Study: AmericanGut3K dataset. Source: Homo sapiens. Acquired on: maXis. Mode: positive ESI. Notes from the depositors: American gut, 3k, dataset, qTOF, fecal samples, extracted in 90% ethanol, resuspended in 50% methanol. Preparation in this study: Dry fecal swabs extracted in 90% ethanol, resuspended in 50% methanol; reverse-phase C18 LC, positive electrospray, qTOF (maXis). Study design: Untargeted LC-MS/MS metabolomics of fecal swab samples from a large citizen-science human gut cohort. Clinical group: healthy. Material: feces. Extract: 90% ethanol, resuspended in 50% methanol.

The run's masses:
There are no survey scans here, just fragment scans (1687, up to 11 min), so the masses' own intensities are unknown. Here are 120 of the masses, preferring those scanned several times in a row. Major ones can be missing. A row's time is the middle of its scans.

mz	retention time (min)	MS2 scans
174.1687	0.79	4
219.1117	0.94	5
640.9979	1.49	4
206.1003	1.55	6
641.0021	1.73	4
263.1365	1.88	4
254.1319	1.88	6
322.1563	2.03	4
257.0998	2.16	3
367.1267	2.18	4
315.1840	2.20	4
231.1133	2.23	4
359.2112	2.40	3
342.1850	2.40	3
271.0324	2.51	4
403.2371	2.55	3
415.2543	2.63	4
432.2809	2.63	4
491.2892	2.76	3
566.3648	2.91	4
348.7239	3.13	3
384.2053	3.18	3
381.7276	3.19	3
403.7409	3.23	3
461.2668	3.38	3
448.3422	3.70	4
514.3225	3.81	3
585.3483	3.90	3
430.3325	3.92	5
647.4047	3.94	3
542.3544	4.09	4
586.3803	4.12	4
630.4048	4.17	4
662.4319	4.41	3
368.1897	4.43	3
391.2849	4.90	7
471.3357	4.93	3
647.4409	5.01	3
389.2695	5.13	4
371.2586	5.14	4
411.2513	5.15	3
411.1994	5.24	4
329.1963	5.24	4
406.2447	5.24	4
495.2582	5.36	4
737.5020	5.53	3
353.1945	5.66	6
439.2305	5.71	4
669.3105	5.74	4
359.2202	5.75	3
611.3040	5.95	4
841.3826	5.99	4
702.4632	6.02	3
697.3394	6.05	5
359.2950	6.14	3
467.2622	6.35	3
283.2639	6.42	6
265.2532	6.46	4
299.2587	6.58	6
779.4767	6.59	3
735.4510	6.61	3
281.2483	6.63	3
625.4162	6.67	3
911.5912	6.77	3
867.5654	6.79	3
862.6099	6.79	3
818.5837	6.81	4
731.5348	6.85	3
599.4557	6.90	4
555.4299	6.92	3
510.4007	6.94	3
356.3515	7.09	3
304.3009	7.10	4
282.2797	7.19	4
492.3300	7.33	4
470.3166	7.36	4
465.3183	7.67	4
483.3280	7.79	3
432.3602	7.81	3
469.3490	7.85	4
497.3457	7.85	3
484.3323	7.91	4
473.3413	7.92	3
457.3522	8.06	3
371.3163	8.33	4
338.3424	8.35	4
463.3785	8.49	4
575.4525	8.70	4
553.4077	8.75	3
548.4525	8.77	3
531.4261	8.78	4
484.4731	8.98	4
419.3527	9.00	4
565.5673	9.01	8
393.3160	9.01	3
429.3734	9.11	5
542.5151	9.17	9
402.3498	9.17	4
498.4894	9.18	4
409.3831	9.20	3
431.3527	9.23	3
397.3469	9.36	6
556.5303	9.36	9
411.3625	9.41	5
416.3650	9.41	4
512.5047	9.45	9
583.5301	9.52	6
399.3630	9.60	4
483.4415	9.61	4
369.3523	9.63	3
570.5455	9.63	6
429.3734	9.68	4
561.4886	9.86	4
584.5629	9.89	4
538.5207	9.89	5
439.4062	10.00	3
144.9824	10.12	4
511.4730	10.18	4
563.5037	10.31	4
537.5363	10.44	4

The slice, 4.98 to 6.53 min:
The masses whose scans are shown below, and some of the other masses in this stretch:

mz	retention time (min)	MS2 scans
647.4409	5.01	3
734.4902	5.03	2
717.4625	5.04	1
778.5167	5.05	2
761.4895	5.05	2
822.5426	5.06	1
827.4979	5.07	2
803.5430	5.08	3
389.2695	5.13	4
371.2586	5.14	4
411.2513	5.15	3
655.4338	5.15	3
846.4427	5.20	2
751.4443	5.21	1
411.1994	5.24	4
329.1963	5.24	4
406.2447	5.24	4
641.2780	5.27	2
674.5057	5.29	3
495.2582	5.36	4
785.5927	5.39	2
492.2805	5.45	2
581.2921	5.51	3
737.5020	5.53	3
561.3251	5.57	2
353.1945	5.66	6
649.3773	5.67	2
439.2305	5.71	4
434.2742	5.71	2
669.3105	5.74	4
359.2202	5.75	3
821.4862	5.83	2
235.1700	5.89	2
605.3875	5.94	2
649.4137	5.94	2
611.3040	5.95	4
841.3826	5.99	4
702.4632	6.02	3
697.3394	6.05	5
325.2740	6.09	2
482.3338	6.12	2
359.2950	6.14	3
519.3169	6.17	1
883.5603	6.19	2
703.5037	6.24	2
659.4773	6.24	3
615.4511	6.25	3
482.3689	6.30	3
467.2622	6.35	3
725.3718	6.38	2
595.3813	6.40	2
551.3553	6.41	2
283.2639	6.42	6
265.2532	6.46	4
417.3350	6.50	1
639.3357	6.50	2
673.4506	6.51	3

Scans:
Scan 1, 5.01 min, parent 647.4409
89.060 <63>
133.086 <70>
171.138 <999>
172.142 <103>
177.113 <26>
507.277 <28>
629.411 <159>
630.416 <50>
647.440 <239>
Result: Small ions: 171.138 C10H19O2+, 133.086 C6H13O3+, 89.060 C4H9O2+. Candidate ion formulas, none certain: C38H60N2NaO5+, score 0.27; C40H59N2O5+, score 0.24.

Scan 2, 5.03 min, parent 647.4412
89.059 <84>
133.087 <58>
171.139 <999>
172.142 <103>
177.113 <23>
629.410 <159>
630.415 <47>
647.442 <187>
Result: Small ions: 171.139 C10H19O2+, 89.059 C4H9O2+. Candidate ion formulas, none certain: C40H59N2O5+, score 0.31.

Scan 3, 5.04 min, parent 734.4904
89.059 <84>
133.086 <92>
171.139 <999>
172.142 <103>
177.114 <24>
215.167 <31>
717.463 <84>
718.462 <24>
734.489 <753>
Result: [M+NH4]+ of C34H68O15, probably CCCCCCCC(=O)OCCOCCOCCOCCOCCOCCOCCOCCOCCOCCOCCOCCOCCO. Likely class: Fatty Acyls.
Ranked candidates for C34H68O15 [M+NH4]+: CCCCCCCC(=O)OCCOCCOCCOCCOCCOCCOCCOCCOCCOCCOCCOCCOCCO 0.74; CCCCC(CC)C(=O)OCCOCCOCCOCCOCCOCCOCCOCCOCCOCCOCCOCCOCCO 0.04; not listed 0.22
Peak assignments: 89.059: C4H9O2+ (*CCOCCO); 133.086: C6H13O3+ (*CCOCCOCCO); 171.139: C10H19O2+ (*CCOC(=O)CCCCCCC); 717.463: C34H69O15+ loss of NH3; 734.489: precursor

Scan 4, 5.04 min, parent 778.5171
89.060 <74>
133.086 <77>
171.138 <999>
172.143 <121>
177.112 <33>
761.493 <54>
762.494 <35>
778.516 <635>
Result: [M+NH4]+ of C36H72O16, probably CCCCCCCC(=O)OCCOCCOCCOCCOCCOCCOCCOCCOCCOCCOCCOCCOCCOCCO. Likely class: Fatty Acyls.
Ranked candidates for C36H72O16 [M+NH4]+: CCCCCCCC(=O)OCCOCCOCCOCCOCCOCCOCCOCCOCCOCCOCCOCCOCCOCCO 0.72; CCCCC(CC)C(=O)OCCOCCOCCOCCOCCOCCOCCOCCOCCOCCOCCOCCOCCOCCO 0.04; not listed 0.24
Peak assignments: 89.060: C4H9O2+ (*CCOCCO); 133.086: C6H13O3+ (*CCOCCOCCO); 171.138: C10H19O2+ (*CCOC(=O)CCCCCCC); 761.493: C36H73O16+ loss of NH3; 778.516: precursor

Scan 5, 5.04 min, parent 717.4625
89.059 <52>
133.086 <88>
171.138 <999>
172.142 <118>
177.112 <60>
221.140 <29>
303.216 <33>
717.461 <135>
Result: Elutes with scan 3, and together they fit one molecule, C34H68O15, as [M+NH4]+ there and [M+H]+ here. [M+H]+ of C34H68O15, probably CCCCCCCC(=O)OCCOCCOCCOCCOCCOCCOCCOCCOCCOCCOCCOCCOCCO. Likely class: Fatty Acyls.
Ranked candidates for C34H68O15 [M+H]+: CCCCCCCC(=O)OCCOCCOCCOCCOCCOCCOCCOCCOCCOCCOCCOCCOCCO 0.75; not listed 0.25
Peak assignments: 89.059: C4H9O2+ (*CCOCCO); 133.086: C6H13O3+ (*CCOCCOCCO); 171.138: C10H19O2+ (*CCOC(=O)CCCCCCC); 177.112: C8H17O4+ (*CCOCCOCCOCCO); 717.461: precursor

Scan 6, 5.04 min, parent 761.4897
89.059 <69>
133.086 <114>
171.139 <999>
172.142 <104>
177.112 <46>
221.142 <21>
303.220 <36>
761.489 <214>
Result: Comes out with scan 4, and together they fit one molecule, C36H72O16, as [M+NH4]+ there and [M+H]+ here. [M+H]+ of C36H72O16; best candidate, uncertain: CCCCCCCC(=O)OCCOCCOCCOCCOCCOCCOCCOCCOCCOCCOCCOCCOCCOCCO. Likely class: Fatty Acyls.
Ranked candidates for C36H72O16 [M+H]+: CCCCCCCC(=O)OCCOCCOCCOCCOCCOCCOCCOCCOCCOCCOCCOCCOCCOCCO 0.70; CCCCC(CC)C(=O)OCCOCCOCCOCCOCCOCCOCCOCCOCCOCCOCCOCCOCCOCCO 0.06; not listed 0.24
Peak assignments: 89.059: C4H9O2+; 133.086: C6H13O3+; 171.139: C10H19O2+; 177.112: C8H17O4+; 761.489: precursor

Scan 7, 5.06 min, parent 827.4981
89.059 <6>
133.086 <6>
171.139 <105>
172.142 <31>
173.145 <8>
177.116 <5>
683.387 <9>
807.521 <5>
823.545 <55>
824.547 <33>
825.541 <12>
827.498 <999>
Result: Tentative composition C38H76NaO17+. Another ion of the same compound would help confirm this.

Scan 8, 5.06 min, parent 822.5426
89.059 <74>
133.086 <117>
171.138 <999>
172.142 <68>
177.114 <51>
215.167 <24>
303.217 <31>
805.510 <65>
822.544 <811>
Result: [M+NH4]+ of C38H76O17, probably CCCCCCCC(=O)OCCOCCOCCOCCOCCOCCOCCOCCOCCOCCOCCOCCOCCOCCOCCO. Likely class: Fatty Acyls.
Ranked candidates for C38H76O17 [M+NH4]+: CCCCCCCC(=O)OCCOCCOCCOCCOCCOCCOCCOCCOCCOCCOCCOCCOCCOCCOCCO 0.73; CCCCC(CC)C(=O)OCCOCCOCCOCCOCCOCCOCCOCCOCCOCCOCCOCCOCCOCCOCCO 0.04; not listed 0.23
Peak assignments: 89.059: C4H9O2+ (*CCOCCO); 133.086: C6H13O3+ (*CCOCCOCCO); 171.138: C10H19O2+ (*CCOC(=O)CCCCCCC); 822.544: precursor

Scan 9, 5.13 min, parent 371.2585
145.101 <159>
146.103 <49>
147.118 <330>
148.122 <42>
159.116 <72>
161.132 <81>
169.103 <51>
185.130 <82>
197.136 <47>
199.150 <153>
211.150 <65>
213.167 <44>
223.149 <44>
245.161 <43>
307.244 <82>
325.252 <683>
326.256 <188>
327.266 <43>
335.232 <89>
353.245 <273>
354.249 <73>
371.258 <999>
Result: The ion is C24H35O3+. A better scan would help confirm this.

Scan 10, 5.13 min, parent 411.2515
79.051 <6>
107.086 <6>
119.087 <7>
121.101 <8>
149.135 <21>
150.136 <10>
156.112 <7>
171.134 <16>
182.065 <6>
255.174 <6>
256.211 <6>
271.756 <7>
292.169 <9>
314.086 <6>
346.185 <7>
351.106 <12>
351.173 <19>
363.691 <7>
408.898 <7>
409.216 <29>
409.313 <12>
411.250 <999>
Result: Tentative composition C24H36NaO4+. A better scan would help confirm this.

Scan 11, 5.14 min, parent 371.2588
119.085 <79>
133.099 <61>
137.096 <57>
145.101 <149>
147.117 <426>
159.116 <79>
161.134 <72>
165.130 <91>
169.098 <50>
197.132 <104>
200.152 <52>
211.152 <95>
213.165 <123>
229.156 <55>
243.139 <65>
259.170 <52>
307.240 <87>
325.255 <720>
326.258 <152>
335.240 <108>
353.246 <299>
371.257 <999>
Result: The ion is C24H35O3+.

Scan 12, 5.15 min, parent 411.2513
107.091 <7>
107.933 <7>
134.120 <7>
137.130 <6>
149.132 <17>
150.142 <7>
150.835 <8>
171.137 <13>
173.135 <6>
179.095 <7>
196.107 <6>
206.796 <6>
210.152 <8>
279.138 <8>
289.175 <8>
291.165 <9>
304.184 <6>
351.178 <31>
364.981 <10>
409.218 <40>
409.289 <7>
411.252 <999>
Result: Tentative composition C24H36NaO4+. A better scan would help confirm this.

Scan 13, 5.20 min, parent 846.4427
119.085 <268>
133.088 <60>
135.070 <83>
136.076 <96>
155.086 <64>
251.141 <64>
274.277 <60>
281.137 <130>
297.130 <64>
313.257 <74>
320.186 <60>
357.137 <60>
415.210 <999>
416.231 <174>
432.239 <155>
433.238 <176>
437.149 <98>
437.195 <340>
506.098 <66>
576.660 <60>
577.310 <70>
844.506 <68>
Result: Tentative composition C48H64NO12+. Another ion of the same compound would help confirm this.

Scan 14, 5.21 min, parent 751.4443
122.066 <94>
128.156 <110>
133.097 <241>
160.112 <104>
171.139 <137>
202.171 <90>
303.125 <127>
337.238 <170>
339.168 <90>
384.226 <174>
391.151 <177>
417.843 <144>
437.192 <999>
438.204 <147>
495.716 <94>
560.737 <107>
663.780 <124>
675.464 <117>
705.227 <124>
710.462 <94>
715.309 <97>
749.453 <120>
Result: Small ions: 160.112 C11H14N+, 133.097 C5H13N2O2+.

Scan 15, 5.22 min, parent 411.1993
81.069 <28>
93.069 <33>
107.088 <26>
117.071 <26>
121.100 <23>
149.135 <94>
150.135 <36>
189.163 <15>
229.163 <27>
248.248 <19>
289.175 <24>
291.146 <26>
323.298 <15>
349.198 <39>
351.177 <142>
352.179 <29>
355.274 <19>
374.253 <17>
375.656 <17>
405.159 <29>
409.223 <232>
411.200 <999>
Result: The ion is C19H32NaO8+. A better scan would help confirm this.

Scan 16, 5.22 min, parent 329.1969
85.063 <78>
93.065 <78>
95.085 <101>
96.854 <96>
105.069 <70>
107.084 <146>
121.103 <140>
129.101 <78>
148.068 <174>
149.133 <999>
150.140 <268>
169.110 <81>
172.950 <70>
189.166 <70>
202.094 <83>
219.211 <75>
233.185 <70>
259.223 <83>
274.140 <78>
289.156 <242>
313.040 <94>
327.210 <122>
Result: Likely formula C17H28O6 ([M+H]+, ion C17H29O6+). A better scan would help confirm this.
Peak assignments: 95.085: C7H11+; 149.133: C11H17+

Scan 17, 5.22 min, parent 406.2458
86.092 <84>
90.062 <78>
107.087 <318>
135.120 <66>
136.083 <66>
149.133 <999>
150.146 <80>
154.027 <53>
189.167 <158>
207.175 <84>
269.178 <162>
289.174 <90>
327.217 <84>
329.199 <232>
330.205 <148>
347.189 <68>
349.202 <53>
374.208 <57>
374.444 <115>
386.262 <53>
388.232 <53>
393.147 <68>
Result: Tentative composition C19H36NO8+. A better scan would help confirm this.
Peak assignments: 149.133: C11H17+; 207.175: C14H23O+; 269.178: C18H23NO+•; 327.217: C18H31O5+ loss of CH5NO3

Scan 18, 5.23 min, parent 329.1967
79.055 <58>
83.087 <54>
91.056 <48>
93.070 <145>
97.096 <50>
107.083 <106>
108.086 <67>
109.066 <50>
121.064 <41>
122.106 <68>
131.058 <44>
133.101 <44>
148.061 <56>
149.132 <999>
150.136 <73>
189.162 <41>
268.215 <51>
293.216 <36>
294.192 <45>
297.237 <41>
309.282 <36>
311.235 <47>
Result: Likely formula C17H28O6 ([M+H]+, ion C17H29O6+). A better scan would help confirm this.
Peak assignments: 93.070: C7H9+; 133.101: C10H13+; 149.132: C11H17+

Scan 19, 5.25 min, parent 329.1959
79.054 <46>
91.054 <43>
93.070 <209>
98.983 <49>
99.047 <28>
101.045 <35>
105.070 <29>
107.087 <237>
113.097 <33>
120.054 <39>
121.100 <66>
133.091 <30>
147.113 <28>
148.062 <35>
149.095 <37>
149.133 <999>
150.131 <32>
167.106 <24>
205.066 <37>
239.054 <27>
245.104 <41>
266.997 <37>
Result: Likely formula C17H28O6 ([M+H]+, ion C17H29O6+). A better scan would help confirm this.
Peak assignments: 79.054: C6H7+; 91.054: C7H7+; 93.070: C7H9+; 107.087: C8H11+; 149.133: C11H17+

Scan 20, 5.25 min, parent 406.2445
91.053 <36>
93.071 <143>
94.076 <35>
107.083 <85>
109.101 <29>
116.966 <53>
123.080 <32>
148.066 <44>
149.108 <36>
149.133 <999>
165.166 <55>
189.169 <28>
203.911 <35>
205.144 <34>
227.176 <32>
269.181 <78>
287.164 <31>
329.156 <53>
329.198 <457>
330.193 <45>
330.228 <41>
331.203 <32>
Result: Tentative composition C19H36NO8+. A better scan would help confirm this.
Peak assignments: 93.071: C7H9+; 149.133: C11H17+; 330.228: C17H32NO5+ loss of C2H4O3

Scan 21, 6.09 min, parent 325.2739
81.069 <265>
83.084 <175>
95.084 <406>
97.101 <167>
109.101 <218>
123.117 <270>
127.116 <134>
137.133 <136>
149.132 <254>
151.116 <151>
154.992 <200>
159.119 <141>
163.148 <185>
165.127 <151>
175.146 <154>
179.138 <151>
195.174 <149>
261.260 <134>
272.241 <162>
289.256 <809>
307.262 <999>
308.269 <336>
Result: The ion is C20H37O3+.

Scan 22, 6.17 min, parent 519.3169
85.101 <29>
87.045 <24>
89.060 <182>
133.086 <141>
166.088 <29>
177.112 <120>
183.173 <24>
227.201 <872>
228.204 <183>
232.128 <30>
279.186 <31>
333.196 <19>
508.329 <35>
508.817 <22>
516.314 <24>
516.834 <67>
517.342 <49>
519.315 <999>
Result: Small ions: 133.086 C6H13O3+, 89.060 C4H9O2+. Commonly read as 133.086 (polyethylene glycol unit), 89.060 (polyethylene glycol unit), though other structures fit.

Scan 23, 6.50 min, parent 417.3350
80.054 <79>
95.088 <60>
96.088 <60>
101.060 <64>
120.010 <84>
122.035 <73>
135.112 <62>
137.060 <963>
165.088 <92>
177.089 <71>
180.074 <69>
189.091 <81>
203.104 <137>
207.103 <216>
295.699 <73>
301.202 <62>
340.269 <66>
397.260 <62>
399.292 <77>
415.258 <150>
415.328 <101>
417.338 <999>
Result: Small ions: 122.035 C5H4N3O+, 101.060 C5H9O2+.

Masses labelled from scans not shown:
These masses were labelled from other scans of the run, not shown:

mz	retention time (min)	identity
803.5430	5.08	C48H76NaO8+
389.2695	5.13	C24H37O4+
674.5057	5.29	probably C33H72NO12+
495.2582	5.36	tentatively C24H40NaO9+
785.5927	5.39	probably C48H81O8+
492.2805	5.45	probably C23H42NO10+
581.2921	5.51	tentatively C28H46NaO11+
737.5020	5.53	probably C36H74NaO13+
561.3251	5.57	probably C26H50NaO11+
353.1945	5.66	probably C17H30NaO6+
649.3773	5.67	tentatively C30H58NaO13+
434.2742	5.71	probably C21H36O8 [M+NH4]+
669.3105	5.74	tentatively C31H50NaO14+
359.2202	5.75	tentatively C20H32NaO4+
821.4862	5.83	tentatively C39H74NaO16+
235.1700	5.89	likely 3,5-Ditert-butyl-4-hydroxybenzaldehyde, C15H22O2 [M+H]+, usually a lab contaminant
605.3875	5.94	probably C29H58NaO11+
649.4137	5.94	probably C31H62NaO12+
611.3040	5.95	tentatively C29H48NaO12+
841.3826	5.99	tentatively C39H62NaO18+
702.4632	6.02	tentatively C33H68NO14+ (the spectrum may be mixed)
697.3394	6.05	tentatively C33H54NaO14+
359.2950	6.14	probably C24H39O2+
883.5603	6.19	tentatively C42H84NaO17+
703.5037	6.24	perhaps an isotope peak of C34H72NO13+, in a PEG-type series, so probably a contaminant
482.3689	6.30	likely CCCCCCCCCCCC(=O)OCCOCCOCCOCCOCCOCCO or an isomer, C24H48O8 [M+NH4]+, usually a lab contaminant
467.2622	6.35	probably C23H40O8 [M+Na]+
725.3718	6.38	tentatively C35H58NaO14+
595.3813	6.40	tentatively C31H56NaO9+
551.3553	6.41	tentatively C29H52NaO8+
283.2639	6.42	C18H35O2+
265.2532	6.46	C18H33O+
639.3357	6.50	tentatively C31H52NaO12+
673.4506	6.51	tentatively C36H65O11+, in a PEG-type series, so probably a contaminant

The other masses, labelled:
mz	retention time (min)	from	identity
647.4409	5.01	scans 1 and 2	unassigned
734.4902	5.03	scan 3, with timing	probably [M+NH4]+ of the molecule that gives 717.4625 (C34H68O15), usually a lab contaminant
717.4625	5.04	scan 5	likely CCCCCCCC(=O)OCCOCCOCCOCCOCCOCCOCCOCCOCCOCCOCCOCCOCCO, C34H68O15 [M+H]+, usually a lab contaminant
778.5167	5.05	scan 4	likely CCCCCCCC(=O)OCCOCCOCCOCCOCCOCCOCCOCCOCCOCCOCCOCCOCCOCCO, C36H72O16 [M+NH4]+, usually a lab contaminant
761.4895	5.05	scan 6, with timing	probably [M+H]+ of the molecule that gives 778.5167 (C36H72O16), usually a lab contaminant
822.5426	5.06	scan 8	likely CCCCCCCC(=O)OCCOCCOCCOCCOCCOCCOCCOCCOCCOCCOCCOCCOCCOCCOCCO, C38H76O17 [M+NH4]+, usually a lab contaminant
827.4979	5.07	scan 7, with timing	probably [M+Na]+ of the molecule that gives 822.5426 (C38H76O17), usually a lab contaminant
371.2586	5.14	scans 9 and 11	probably C24H35O3+
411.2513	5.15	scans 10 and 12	tentatively C24H36NaO4+
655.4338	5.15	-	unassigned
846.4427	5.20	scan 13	tentatively C48H64NO12+
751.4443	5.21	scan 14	unassigned
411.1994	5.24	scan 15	probably C19H32NaO8+
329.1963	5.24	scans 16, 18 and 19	probably C17H28O6 [M+H]+
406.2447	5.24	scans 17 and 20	tentatively C19H36NO8+
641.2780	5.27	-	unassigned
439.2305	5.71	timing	probably [M+Na]+ of the molecule that gives 434.2742 (C21H36O8)
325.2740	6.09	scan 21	probably C20H37O3+
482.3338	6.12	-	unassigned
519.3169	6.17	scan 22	unassigned
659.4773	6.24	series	likely a PEG-type polymer or detergent, in a series 44.026 Da apart in neutral mass
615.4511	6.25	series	likely a PEG-type polymer or detergent, in a series 44.026 Da apart in neutral mass
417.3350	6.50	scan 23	unassigned

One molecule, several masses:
- At 5.04 min, 2 masses probably come from one molecule, likely CCCCCCCC(=O)OCCOCCOCCOCCOCCOCCOCCOCCOCCOCCOCCOCCOCCO (C34H68O15), usually a lab contaminant: 717.4625 [M+H]+ and 734.4902 [M+NH4]+.
- At 5.05 min, 2 masses probably come from one molecule, likely CCCCCCCC(=O)OCCOCCOCCOCCOCCOCCOCCOCCOCCOCCOCCOCCOCCOCCO (C36H72O16), usually a lab contaminant: 778.5167 [M+NH4]+ and 761.4895 [M+H]+.
- At 5.06 min, 2 masses probably come from one molecule, likely CCCCCCCC(=O)OCCOCCOCCOCCOCCOCCOCCOCCOCCOCCOCCOCCOCCOCCOCCO (C38H76O17), usually a lab contaminant: 822.5426 [M+NH4]+ and 827.4979 [M+Na]+.
- At 5.71 min, 2 masses probably come from one molecule, C21H36O8: 434.2742 [M+NH4]+ and 439.2305 [M+Na]+.